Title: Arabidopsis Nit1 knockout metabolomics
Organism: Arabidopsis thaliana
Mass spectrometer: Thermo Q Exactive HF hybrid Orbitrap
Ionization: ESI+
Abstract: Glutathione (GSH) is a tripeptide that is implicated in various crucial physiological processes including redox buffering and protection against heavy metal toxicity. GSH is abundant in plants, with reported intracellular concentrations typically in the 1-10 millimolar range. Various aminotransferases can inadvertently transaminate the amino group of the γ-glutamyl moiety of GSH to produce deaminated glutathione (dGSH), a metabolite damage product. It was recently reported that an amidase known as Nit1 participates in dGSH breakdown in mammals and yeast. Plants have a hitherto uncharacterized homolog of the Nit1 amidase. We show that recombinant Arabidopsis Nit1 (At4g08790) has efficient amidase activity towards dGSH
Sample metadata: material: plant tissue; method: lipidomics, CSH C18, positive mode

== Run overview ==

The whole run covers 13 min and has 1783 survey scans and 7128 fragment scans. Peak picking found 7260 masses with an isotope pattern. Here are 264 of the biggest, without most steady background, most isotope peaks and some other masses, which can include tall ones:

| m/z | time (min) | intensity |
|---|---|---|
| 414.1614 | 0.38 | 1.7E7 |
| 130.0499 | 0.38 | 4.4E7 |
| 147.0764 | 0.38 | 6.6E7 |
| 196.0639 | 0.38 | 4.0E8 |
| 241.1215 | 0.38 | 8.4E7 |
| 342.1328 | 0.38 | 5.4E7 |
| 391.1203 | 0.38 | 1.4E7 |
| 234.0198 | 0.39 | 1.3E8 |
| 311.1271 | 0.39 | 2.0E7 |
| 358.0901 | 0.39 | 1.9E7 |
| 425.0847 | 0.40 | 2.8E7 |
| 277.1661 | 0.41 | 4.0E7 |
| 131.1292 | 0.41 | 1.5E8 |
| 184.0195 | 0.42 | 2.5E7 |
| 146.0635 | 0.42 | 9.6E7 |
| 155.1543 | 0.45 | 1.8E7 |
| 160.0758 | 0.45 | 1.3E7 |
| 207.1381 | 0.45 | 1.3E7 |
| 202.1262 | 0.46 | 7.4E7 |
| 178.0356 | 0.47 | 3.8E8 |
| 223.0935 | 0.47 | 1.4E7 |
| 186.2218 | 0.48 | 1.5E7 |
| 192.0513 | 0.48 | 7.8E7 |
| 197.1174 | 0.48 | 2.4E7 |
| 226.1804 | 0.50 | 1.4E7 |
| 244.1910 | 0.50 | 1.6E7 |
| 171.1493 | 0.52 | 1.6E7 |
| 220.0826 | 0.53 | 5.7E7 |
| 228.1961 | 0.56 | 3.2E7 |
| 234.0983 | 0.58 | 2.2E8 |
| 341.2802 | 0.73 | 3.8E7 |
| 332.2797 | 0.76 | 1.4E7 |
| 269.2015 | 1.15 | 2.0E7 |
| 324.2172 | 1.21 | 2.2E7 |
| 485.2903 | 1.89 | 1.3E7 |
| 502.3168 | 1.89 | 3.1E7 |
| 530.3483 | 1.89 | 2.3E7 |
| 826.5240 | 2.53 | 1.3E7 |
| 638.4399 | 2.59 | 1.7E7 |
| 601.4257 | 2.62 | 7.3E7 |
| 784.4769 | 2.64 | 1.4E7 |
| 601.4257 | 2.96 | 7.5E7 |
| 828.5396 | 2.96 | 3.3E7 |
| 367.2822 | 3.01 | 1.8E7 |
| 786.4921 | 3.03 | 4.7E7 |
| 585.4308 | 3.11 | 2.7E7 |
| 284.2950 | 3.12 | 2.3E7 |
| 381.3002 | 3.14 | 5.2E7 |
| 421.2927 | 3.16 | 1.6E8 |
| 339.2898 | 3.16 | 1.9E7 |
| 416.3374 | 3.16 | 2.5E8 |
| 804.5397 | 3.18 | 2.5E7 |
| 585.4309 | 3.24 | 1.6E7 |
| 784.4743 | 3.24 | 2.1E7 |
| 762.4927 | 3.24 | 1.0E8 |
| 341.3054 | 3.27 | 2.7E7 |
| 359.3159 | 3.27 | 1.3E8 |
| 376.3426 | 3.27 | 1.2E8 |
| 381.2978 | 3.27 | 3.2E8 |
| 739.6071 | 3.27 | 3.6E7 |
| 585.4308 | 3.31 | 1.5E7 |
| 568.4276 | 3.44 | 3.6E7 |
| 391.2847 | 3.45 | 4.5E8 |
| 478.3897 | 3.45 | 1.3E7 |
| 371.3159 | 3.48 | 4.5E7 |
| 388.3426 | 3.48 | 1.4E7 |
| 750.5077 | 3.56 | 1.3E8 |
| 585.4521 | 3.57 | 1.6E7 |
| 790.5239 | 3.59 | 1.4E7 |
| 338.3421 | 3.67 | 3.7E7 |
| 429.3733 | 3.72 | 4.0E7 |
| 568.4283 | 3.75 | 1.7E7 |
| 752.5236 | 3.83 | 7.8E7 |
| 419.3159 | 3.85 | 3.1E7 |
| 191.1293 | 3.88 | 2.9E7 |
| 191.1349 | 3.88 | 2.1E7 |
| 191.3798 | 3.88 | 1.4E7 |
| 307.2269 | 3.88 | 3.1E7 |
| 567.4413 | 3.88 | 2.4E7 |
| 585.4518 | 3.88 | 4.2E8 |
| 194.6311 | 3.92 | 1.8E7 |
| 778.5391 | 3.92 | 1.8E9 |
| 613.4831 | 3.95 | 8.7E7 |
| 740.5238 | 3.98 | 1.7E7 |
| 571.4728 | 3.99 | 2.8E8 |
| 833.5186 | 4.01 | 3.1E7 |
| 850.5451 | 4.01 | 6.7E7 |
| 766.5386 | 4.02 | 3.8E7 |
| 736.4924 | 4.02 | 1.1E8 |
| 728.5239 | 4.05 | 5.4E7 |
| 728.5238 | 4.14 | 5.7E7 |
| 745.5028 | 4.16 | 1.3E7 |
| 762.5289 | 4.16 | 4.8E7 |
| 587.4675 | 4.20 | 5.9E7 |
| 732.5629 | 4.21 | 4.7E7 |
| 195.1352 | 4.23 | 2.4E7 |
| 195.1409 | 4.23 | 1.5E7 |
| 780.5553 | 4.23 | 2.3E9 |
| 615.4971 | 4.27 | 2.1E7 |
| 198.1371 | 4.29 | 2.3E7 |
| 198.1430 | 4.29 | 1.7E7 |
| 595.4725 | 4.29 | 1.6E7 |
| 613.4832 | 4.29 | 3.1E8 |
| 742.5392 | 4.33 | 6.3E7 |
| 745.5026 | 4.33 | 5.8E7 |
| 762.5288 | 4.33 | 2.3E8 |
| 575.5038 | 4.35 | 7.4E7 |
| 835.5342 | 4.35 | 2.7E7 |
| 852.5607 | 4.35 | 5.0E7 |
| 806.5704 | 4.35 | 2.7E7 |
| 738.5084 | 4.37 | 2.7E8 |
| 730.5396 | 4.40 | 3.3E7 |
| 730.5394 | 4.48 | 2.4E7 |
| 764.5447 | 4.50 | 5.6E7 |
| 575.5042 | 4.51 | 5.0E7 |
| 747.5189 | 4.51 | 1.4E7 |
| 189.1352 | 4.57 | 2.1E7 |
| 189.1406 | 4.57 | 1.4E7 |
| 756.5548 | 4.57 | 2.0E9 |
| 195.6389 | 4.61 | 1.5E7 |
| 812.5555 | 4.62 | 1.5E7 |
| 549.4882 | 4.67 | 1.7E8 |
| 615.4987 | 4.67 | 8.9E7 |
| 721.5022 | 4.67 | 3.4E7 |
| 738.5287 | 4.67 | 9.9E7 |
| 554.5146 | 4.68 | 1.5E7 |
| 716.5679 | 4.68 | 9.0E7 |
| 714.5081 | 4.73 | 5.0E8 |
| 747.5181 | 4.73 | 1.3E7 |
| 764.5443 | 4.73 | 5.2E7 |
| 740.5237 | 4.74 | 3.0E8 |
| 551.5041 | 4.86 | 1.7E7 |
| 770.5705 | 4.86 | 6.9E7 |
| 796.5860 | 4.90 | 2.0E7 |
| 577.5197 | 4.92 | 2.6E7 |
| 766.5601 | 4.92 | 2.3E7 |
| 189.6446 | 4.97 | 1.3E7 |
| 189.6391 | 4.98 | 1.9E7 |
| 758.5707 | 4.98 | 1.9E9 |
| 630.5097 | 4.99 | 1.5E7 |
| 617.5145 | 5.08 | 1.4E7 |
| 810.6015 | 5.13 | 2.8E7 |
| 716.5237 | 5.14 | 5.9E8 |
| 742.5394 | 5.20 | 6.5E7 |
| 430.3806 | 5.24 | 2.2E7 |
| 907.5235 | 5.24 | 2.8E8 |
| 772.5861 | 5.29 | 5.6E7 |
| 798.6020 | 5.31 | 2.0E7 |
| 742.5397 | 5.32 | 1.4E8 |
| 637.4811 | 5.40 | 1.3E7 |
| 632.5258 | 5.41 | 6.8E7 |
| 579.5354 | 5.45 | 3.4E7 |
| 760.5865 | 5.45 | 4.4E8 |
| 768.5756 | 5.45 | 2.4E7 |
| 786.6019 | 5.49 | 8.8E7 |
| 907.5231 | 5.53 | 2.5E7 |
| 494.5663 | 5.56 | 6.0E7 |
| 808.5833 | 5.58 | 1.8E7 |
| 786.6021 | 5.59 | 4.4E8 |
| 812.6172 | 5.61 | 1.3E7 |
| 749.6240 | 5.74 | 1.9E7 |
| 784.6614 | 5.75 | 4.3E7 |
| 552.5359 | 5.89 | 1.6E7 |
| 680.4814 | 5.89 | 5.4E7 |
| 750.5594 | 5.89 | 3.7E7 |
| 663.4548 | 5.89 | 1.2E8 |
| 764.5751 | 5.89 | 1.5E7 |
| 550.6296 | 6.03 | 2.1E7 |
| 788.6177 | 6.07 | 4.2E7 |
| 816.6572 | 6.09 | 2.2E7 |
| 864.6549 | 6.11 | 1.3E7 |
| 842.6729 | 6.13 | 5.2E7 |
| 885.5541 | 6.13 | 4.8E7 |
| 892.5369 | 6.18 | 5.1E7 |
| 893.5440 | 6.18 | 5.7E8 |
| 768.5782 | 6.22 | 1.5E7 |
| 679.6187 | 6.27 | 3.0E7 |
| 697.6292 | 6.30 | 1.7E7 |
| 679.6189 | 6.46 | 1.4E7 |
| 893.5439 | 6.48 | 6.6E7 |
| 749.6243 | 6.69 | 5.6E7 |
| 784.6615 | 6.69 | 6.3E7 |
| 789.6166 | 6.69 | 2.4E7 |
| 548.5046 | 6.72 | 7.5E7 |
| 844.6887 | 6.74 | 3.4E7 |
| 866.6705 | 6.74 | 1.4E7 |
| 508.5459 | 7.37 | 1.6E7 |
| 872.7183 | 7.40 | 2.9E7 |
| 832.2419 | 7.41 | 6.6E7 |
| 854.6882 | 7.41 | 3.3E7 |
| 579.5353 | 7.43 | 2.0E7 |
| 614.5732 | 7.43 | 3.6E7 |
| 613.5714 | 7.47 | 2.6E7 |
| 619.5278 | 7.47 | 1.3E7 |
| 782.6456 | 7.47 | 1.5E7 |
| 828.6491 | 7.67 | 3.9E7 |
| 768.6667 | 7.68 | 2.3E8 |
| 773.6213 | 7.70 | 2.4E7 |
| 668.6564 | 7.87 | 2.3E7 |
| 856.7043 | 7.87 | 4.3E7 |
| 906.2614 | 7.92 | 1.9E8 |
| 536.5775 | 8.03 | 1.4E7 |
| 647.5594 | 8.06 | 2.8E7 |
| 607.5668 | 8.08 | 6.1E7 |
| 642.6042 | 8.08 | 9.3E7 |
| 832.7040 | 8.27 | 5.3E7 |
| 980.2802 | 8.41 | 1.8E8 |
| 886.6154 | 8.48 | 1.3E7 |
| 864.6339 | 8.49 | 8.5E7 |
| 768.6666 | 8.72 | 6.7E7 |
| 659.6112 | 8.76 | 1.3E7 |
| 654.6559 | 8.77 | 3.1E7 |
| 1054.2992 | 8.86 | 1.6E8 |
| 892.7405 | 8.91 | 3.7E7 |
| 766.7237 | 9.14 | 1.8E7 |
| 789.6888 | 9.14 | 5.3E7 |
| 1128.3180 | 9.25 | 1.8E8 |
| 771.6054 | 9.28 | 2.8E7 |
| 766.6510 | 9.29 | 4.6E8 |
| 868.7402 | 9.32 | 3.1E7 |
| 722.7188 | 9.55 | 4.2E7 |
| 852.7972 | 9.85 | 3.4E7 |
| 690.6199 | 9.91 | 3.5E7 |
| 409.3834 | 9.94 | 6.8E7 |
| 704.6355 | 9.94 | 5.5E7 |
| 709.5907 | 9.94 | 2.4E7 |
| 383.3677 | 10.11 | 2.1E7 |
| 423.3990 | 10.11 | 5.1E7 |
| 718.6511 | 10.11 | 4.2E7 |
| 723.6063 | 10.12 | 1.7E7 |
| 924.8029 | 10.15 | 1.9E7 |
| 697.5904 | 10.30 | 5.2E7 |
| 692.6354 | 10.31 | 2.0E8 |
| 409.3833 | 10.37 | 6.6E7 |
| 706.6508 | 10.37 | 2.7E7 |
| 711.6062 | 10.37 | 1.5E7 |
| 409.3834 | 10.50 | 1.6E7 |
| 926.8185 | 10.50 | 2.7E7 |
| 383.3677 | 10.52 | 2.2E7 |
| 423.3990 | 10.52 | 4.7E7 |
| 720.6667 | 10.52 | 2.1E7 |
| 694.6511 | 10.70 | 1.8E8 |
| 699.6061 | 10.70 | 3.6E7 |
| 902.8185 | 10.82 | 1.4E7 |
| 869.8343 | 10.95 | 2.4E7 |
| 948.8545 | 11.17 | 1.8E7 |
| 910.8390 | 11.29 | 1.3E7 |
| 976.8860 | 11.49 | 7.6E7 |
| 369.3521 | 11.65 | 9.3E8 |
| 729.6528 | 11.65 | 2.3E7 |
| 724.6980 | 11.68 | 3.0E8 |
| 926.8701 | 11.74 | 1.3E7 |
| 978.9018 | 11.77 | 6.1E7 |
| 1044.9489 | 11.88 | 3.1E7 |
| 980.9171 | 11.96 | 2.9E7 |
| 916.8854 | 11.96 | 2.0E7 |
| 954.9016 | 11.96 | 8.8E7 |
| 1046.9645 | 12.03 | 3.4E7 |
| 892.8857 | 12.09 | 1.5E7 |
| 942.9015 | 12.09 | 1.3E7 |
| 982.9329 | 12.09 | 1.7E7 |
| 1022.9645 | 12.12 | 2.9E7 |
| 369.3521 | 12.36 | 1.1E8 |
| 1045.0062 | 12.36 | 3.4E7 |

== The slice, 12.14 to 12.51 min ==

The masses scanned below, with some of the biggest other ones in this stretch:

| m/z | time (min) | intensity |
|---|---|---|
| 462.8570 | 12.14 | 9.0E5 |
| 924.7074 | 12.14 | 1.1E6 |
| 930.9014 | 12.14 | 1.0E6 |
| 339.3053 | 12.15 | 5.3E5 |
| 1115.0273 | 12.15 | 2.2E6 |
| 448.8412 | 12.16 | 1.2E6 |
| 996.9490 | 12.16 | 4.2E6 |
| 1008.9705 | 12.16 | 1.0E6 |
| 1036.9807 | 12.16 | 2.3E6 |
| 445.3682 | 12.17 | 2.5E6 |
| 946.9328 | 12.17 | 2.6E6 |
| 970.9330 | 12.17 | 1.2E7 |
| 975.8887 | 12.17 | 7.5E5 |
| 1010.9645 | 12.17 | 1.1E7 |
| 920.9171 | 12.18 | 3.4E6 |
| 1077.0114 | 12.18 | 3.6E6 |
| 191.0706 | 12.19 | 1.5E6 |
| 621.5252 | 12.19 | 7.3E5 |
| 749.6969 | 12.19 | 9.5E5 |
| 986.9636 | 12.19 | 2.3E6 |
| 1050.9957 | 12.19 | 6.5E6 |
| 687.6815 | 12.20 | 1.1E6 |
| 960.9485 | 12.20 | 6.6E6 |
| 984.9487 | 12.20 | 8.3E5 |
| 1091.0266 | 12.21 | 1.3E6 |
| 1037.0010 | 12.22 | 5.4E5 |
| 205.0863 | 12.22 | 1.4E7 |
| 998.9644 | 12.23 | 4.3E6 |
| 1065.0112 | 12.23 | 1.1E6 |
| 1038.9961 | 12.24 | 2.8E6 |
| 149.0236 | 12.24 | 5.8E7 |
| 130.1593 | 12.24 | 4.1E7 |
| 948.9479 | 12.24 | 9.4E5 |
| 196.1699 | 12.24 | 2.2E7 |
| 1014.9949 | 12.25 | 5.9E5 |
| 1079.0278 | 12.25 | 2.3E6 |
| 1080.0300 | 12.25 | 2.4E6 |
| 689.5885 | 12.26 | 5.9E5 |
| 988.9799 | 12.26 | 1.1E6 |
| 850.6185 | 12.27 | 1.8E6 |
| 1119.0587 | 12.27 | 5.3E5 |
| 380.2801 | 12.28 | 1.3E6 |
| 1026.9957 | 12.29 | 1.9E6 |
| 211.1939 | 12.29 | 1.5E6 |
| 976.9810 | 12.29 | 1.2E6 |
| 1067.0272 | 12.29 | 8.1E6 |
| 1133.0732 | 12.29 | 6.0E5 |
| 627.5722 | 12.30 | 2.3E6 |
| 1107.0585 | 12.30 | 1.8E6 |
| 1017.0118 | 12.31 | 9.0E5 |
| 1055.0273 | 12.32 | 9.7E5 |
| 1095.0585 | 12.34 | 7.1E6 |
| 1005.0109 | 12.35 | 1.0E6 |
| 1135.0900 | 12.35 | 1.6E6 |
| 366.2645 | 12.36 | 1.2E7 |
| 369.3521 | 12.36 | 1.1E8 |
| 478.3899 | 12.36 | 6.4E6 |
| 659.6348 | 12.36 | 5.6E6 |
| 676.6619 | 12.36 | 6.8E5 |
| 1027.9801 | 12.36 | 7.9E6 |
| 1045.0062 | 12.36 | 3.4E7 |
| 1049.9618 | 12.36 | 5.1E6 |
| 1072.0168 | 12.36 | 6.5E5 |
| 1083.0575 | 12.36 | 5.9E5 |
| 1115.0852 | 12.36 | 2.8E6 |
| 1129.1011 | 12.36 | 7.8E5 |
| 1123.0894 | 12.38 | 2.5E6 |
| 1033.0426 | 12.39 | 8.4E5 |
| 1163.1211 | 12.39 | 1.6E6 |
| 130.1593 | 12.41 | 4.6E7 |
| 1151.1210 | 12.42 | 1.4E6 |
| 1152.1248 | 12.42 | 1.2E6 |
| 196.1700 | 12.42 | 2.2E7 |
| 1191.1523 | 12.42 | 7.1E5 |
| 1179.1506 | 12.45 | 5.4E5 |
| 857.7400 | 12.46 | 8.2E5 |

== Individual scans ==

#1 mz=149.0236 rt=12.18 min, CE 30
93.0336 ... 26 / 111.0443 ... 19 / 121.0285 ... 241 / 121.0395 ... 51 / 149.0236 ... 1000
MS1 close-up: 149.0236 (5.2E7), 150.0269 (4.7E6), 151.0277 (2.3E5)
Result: Ion formula C8H5O3+; adduct and structure open.
Peak formulas, by exact mass: 93.0336 C6H5O+ (loss of C2O2) | 121.0285 C7H5O2+ (loss of CO) | 149.0236 C8H5O3+ precursor

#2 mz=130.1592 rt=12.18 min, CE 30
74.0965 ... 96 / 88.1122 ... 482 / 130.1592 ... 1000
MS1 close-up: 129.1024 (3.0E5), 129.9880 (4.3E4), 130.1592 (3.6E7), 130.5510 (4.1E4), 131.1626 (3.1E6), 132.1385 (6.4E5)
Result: Ion formula C8H20N+; adduct and structure open.
Peak formulas, by exact mass: 74.0965 C4H12N+ (loss of C4H8) | 88.1122 C5H14N+ (loss of C3H6) | 130.1592 C8H20N+ precursor

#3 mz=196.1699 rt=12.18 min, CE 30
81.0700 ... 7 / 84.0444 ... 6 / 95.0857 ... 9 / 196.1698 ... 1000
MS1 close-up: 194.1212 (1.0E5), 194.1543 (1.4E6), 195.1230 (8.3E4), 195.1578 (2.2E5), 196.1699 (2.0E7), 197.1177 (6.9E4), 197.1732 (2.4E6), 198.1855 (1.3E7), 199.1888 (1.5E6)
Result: Ion formula C12H22NO+; adduct and structure open.
Peak formulas, by exact mass: 81.0700 C6H9+ | 84.0444 C4H6NO+ | 95.0857 C7H11+ | 196.1698 C12H22NO+ precursor

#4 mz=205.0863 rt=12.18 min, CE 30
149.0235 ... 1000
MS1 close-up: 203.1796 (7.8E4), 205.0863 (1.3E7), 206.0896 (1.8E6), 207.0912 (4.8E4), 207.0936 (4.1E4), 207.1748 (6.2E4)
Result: Ion formula C12H13O3+; adduct and structure open.
Peak formulas, by exact mass: 149.0235 C8H5O3+ (loss of C4H8)

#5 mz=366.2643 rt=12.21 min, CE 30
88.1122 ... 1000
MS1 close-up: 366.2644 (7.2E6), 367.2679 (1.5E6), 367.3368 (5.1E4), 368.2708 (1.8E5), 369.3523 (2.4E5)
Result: Ion formula C21H36NO4+; adduct and structure open.
Ranked candidates for C21H32O4 [M+NH4]+: 10% CC(=O)C1(O)CCC2C3CCC4CC(O)CCC4(C)C3C(=O)CC21C | 90% something else
Peak formulas, by exact mass: 88.1122 C5H14N+

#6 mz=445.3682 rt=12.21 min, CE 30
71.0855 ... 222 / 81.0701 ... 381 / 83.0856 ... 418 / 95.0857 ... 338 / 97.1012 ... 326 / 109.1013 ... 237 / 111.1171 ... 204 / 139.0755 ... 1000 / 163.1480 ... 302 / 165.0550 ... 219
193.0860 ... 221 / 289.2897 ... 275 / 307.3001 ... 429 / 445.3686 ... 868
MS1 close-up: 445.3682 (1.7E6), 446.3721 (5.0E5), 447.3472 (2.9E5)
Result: Ion formula C29H49O3+; adduct and structure open.
Peak formulas, by exact mass: 71.0855 C5H11+ | 81.0701 C6H9+ | 83.0856 C6H11+ | 95.0857 C7H11+ | 97.1012 C7H13+ | 109.1013 C8H13+ | 111.1171 C8H15+ | 139.0755 C8H11O2+ | 163.1480 C12H19+ | 165.0550 C9H9O3+ | 193.0860 C11H13O3+ | 289.2897 C21H37+ | 307.3001 C21H39O+ | 445.3686 C29H49O3+ precursor

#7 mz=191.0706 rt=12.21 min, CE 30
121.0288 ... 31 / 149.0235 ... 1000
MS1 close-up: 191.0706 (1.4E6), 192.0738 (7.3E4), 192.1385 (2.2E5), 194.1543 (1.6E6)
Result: Ion formula C11H11O3+; adduct and structure open.
Ranked candidates for C11H12O4 [M+H-H2O]+: 40% 2-propoxycarbonylbenzoic acid, CCCOC(=O)c1ccccc1C(=O)O | 60% something else
Peak formulas, by exact mass: 149.0235 C8H5O3+ (loss of C3H6)

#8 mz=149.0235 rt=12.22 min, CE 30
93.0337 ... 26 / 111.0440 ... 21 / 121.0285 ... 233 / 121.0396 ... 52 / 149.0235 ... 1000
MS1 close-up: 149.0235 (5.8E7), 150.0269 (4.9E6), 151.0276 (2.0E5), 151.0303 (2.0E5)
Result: Ion formula C8H5O3+; adduct and structure open.
Peak formulas, by exact mass: 93.0337 C6H5O+ (loss of C2O2) | 121.0285 C7H5O2+ (loss of CO) | 149.0235 C8H5O3+ precursor

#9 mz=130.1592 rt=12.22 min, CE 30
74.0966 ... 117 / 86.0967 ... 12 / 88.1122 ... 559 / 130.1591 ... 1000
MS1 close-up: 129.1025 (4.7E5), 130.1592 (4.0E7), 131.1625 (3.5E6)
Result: Ion formula C8H20N+; adduct and structure open.
Peak formulas, by exact mass: 74.0966 C4H12N+ (loss of C4H8) | 88.1122 C5H14N+ (loss of C3H6) | 130.1591 C8H20N+ precursor

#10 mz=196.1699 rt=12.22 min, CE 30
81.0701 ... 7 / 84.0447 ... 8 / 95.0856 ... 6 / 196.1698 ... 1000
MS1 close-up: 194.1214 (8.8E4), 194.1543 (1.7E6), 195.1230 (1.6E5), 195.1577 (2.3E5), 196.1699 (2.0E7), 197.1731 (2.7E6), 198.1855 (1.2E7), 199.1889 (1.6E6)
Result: Ion formula C12H22NO+; adduct and structure open.
Peak formulas, by exact mass: 81.0701 C6H9+ | 84.0447 C4H6NO+ | 95.0856 C7H11+ | 196.1698 C12H22NO+ precursor

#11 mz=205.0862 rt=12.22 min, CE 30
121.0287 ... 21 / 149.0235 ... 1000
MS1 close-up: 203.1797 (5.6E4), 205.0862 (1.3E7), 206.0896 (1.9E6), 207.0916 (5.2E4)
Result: Ion formula C12H13O3+; adduct and structure open.
Ranked candidates: 6% 4-acetyl-2-prop-2-enoxybenzaldehyde, C=CCOc1cc(C(C)=O)ccc1C=O as [M+H]+ | 4% Monobutyl phthalate, CCCCOC(=O)c1ccccc1C(=O)O as [M+H-H2O]+ | 90% something else
Peak formulas, by exact mass: 149.0235 C8H5O3+ (loss of C4H8)

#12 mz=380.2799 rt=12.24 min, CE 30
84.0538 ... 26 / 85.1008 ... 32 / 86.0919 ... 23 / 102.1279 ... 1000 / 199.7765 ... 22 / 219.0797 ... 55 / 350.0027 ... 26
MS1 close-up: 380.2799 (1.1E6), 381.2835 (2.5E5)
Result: Ion formula C22H38NO4+; adduct and structure open.
Peak formulas, by exact mass: 102.1279 C6H16N+

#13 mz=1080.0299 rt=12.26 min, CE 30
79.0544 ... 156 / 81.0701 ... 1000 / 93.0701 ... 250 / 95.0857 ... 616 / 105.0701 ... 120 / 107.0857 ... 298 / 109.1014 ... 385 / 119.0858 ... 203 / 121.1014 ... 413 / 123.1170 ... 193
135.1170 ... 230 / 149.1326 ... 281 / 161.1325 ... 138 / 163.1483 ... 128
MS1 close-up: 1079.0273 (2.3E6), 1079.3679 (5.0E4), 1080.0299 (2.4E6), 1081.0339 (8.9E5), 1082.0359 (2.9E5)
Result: By mass alone: 163.1483 C12H19+, 161.1325 C12H17+, 149.1326 C11H17+, 135.1170 C10H15+, 123.1170 C9H15+, 119.0858 C9H11+, 109.1014 C8H13+, 107.0857 C8H11+, 105.0701 C8H9+, 95.0857 C7H11+, 93.0701 C7H9+, 81.0701 C6H9+, 79.0544 C6H7+.

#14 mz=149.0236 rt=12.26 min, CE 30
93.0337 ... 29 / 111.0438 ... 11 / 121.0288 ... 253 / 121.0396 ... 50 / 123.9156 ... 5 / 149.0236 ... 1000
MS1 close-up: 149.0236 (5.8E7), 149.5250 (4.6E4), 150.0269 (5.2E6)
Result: Ion formula C8H5O3+; adduct and structure open.
Peak formulas, by exact mass: 93.0337 C6H5O+ (loss of C2O2) | 121.0288 C7H5O2+ (loss of CO) | 149.0236 C8H5O3+ precursor

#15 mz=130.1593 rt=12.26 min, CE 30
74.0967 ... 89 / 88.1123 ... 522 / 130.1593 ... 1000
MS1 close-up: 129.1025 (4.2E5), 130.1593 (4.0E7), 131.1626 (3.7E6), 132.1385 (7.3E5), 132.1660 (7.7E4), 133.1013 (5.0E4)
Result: Ion formula C8H20N+; adduct and structure open.
Peak formulas, by exact mass: 74.0967 C4H12N+ (loss of C4H8) | 88.1123 C5H14N+ (loss of C3H6) | 130.1593 C8H20N+ precursor

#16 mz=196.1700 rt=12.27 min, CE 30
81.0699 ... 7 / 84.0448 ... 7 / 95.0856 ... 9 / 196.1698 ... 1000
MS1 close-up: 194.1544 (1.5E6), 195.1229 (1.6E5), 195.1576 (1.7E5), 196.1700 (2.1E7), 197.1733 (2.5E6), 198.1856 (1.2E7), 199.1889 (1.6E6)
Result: Ion formula C12H22NO+; adduct and structure open.
Peak formulas, by exact mass: 81.0699 C6H9+ | 84.0448 C4H6NO+ | 95.0856 C7H11+ | 196.1698 C12H22NO+ precursor

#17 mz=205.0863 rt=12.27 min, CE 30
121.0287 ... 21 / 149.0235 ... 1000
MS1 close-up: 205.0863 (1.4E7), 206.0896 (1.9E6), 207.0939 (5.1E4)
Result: Ion formula C12H13O3+; adduct and structure open.
Peak formulas, by exact mass: 149.0235 C8H5O3+ (loss of C4H8)

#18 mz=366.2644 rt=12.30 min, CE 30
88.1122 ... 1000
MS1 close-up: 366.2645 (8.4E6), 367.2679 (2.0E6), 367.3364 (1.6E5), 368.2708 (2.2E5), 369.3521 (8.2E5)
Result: Ion formula C21H36NO4+; adduct and structure open.
Ranked candidates for C21H32O4 [M+NH4]+: 11% CC(=O)C1(O)CCC2C3CCC4CC(O)CCC4(C)C3C(=O)CC21C | 89% something else
Peak formulas, by exact mass: 88.1122 C5H14N+

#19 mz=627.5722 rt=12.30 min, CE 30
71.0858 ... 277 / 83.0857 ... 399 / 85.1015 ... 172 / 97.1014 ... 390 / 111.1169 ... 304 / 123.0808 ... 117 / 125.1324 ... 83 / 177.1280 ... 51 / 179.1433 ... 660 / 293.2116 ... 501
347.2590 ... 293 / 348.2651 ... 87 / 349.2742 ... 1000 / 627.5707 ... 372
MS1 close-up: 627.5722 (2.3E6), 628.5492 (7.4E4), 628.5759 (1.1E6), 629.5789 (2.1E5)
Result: Ion formula probably C42H75O3+.
Peak formulas, by exact mass: 71.0858 C5H11+ | 83.0857 C6H11+ | 85.1015 C6H13+ | 97.1014 C7H13+ | 111.1169 C8H15+ | 123.0808 C8H11O+ | 125.1324 C9H17+ | 177.1280 C12H17O+ | 179.1433 C12H19O+ | 293.2116 C18H29O3+ | 347.2590 C22H35O3+ | 349.2742 C22H37O3+ | 627.5707 C42H75O3+ precursor

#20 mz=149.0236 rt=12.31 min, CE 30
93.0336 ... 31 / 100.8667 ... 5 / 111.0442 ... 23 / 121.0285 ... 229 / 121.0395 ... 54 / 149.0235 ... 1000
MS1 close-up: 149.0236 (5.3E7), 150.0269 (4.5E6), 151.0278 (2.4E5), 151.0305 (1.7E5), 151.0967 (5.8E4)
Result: Ion formula C8H5O3+; adduct and structure open.
Peak formulas, by exact mass: 93.0336 C6H5O+ (loss of C2O2) | 121.0285 C7H5O2+ (loss of CO) | 149.0235 C8H5O3+ precursor

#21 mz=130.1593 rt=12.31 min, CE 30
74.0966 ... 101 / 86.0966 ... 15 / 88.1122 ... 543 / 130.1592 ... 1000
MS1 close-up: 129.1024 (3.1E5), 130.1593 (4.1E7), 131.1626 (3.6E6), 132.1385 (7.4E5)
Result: Ion formula C8H20N+; adduct and structure open.
Peak formulas, by exact mass: 74.0966 C4H12N+ (loss of C4H8) | 88.1122 C5H14N+ (loss of C3H6) | 130.1592 C8H20N+ precursor

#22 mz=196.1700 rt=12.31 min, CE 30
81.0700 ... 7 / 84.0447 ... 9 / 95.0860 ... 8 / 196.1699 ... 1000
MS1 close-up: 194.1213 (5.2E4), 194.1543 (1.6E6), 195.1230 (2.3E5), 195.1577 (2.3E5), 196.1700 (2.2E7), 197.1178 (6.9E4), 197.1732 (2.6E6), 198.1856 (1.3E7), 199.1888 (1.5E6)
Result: Ion formula C12H22NO+; adduct and structure open.
Peak formulas, by exact mass: 81.0700 C6H9+ | 84.0447 C4H6NO+ | 95.0860 C7H11+ | 196.1699 C12H22NO+ precursor

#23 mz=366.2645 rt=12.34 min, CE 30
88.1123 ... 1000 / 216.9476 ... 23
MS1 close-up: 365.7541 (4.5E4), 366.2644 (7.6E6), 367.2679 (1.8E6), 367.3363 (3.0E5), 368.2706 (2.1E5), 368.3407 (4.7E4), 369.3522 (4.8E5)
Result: Ion formula C21H36NO4+; adduct and structure open.
Ranked candidates for C21H32O4 [M+NH4]+: 10% CC(=O)C1(O)CCC2C3CCC4CC(O)CCC4(C)C3C(=O)CC21C | 90% something else
Peak formulas, by exact mass: 88.1123 C5H14N+

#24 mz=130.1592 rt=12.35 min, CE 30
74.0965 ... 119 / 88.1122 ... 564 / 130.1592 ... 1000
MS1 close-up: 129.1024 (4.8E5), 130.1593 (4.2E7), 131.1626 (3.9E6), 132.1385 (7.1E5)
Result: Ion formula C8H20N+; adduct and structure open.
Peak formulas, by exact mass: 74.0965 C4H12N+ (loss of C4H8) | 88.1122 C5H14N+ (loss of C3H6) | 130.1592 C8H20N+ precursor

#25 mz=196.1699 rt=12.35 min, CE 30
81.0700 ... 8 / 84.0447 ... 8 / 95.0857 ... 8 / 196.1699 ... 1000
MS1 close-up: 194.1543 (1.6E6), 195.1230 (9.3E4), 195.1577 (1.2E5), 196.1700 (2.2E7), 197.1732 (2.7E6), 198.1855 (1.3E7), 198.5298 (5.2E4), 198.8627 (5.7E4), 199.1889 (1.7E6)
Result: Ion formula C12H22NO+; adduct and structure open.
Peak formulas, by exact mass: 81.0700 C6H9+ | 84.0447 C4H6NO+ | 95.0857 C7H11+ | 196.1699 C12H22NO+ precursor

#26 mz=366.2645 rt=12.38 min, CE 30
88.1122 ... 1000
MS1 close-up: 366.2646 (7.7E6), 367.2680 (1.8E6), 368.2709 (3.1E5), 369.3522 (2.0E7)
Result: Ion formula C21H36NO4+; adduct and structure open.
Ranked candidates for C21H32O4 [M+NH4]+: 10% CC(=O)C1(O)CCC2C3CCC4CC(O)CCC4(C)C3C(=O)CC21C | 90% something else
Peak formulas, by exact mass: 88.1122 C5H14N+

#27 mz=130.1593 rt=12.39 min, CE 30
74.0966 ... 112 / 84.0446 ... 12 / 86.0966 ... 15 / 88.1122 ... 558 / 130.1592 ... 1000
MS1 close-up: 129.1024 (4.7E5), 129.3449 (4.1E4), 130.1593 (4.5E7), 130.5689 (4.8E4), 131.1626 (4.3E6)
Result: Ion formula C8H20N+; adduct and structure open. Class: Organonitrogen compounds.
Peak formulas, by exact mass: 74.0966 C4H12N+ (loss of C4H8) | 88.1122 C5H14N+ (loss of C3H6) | 130.1592 C8H20N+ precursor

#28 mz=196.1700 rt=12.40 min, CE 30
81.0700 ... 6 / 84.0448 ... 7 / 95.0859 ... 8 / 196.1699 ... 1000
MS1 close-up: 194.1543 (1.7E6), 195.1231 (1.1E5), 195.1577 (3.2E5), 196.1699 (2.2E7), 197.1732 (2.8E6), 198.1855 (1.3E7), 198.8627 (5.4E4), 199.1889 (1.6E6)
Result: Ion formula C12H22NO+; adduct and structure open.
Peak formulas, by exact mass: 81.0700 C6H9+ | 84.0448 C4H6NO+ | 95.0859 C7H11+ | 196.1699 C12H22NO+ precursor

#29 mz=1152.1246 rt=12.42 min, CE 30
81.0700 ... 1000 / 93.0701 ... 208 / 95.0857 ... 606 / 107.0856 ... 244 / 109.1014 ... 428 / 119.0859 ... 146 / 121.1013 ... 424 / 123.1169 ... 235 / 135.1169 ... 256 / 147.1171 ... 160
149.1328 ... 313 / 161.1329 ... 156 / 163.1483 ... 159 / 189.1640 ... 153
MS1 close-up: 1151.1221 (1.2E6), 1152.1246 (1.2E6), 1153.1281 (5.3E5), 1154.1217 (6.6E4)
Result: By mass alone: 163.1483 C12H19+, 161.1329 C12H17+, 149.1328 C11H17+, 147.1171 C11H15+, 135.1169 C10H15+, 123.1169 C9H15+, 119.0859 C9H11+, 109.1014 C8H13+, 107.0856 C8H11+, 95.0857 C7H11+, 93.0701 C7H9+, 81.0700 C6H9+.

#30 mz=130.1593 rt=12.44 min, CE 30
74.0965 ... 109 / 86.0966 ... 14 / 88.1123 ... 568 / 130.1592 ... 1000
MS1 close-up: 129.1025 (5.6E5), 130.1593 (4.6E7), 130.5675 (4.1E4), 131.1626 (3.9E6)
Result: Ion formula C8H20N+; adduct and structure open. Class: Organonitrogen compounds.
Peak formulas, by exact mass: 74.0965 C4H12N+ (loss of C4H8) | 88.1123 C5H14N+ (loss of C3H6) | 130.1592 C8H20N+ precursor

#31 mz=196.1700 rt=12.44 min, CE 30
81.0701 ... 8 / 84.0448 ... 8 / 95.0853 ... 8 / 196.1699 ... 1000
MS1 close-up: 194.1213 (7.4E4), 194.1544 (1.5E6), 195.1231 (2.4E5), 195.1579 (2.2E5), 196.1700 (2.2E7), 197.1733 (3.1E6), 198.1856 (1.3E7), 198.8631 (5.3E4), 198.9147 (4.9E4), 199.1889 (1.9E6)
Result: Ion formula C12H22NO+; adduct and structure open.
Peak formulas, by exact mass: 81.0701 C6H9+ | 84.0448 C4H6NO+ | 95.0853 C7H11+ | 196.1699 C12H22NO+ precursor

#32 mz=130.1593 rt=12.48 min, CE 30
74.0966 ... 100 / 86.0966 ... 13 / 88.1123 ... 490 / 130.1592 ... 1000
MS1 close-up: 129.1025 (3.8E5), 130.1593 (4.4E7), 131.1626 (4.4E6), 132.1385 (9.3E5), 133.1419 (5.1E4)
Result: Ion formula C8H20N+; adduct and structure open. Class: Organonitrogen compounds.
Peak formulas, by exact mass: 74.0966 C4H12N+ (loss of C4H8) | 88.1123 C5H14N+ (loss of C3H6) | 130.1592 C8H20N+ precursor

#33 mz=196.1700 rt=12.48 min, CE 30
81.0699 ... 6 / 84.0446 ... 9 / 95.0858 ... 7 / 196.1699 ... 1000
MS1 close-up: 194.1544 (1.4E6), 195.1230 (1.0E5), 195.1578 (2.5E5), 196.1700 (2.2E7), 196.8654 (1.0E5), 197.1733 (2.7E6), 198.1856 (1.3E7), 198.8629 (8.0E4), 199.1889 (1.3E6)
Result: Ion formula C12H22NO+; adduct and structure open.
Peak formulas, by exact mass: 81.0699 C6H9+ | 84.0446 C4H6NO+ | 95.0858 C7H11+ | 196.1699 C12H22NO+ precursor

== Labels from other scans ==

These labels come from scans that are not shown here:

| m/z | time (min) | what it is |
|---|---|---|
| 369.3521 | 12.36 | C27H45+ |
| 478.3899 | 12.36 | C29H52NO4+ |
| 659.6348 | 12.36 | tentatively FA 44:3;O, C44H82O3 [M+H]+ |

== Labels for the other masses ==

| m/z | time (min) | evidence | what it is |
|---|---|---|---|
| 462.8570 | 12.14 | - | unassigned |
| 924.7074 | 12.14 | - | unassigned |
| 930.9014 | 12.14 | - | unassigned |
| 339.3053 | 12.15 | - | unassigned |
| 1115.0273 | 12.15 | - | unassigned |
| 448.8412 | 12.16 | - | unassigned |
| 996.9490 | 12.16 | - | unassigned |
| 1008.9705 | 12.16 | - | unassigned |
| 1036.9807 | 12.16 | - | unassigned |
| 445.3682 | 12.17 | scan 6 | C29H49O3+ |
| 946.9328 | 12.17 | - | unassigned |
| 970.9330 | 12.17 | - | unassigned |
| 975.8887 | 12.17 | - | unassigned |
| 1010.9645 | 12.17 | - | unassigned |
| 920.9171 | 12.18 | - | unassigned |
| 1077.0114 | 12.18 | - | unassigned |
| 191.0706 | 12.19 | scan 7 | C11H11O3+ |
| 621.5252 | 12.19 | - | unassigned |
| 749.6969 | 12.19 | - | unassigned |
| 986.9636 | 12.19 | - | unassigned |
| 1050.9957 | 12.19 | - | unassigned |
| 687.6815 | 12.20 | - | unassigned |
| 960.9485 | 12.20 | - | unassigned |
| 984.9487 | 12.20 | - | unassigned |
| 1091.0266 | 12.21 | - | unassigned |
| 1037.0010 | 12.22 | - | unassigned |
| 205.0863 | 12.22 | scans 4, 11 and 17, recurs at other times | C12H13O3+ (perhaps background, or a peak's tail) |
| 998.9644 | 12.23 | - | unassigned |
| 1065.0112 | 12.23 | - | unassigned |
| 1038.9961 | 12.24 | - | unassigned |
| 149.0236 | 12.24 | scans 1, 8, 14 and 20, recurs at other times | C8H5O3+ (perhaps background, or a peak's tail) |
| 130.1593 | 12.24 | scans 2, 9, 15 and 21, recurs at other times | C8H20N+ (perhaps background, or a peak's tail) |
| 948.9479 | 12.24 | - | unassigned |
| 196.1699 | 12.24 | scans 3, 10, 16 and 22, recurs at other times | C12H22NO+ (perhaps background, or a peak's tail) |
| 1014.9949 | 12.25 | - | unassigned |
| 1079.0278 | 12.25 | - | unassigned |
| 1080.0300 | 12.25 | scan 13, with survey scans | probably an isotope peak of 1079.0278 |
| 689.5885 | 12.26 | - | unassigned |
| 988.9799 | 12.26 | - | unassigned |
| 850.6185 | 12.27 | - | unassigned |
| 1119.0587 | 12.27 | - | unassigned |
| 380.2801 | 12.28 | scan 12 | C22H38NO4+ |
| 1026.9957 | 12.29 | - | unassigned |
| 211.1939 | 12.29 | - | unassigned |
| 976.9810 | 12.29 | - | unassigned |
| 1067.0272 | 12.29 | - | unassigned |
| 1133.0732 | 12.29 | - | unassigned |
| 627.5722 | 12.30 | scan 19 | tentatively C42H75O3+ |
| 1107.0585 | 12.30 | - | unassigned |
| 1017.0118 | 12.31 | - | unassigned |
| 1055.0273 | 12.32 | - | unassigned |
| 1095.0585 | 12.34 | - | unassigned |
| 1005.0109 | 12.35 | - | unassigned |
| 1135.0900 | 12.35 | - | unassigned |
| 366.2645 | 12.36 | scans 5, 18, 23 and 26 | C21H36NO4+ |
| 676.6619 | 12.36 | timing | probably [M+NH4]+ of the molecule that gives 659.6348 (tentatively FA 44:3;O) |
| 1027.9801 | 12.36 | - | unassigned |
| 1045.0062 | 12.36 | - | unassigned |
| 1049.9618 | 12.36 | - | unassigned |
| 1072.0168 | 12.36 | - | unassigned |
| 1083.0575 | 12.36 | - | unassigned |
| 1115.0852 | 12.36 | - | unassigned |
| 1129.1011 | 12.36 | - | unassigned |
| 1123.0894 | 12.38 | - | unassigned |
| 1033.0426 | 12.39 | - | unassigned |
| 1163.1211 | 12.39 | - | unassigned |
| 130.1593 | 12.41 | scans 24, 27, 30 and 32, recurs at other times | C8H20N+ (perhaps background, or a peak's tail) |
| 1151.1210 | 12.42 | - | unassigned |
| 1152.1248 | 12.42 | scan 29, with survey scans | probably an isotope peak of 1151.1210 |
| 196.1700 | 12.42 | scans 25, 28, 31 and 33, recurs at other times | C12H22NO+ (perhaps background, or a peak's tail) |
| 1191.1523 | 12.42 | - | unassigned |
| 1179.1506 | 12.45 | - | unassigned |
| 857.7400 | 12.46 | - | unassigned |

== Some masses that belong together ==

- At 12.36 min, 2 masses probably come from one molecule, tentatively FA 44:3;O (C44H82O3): 659.6348 [M+H]+ and 676.6619 [M+NH4]+.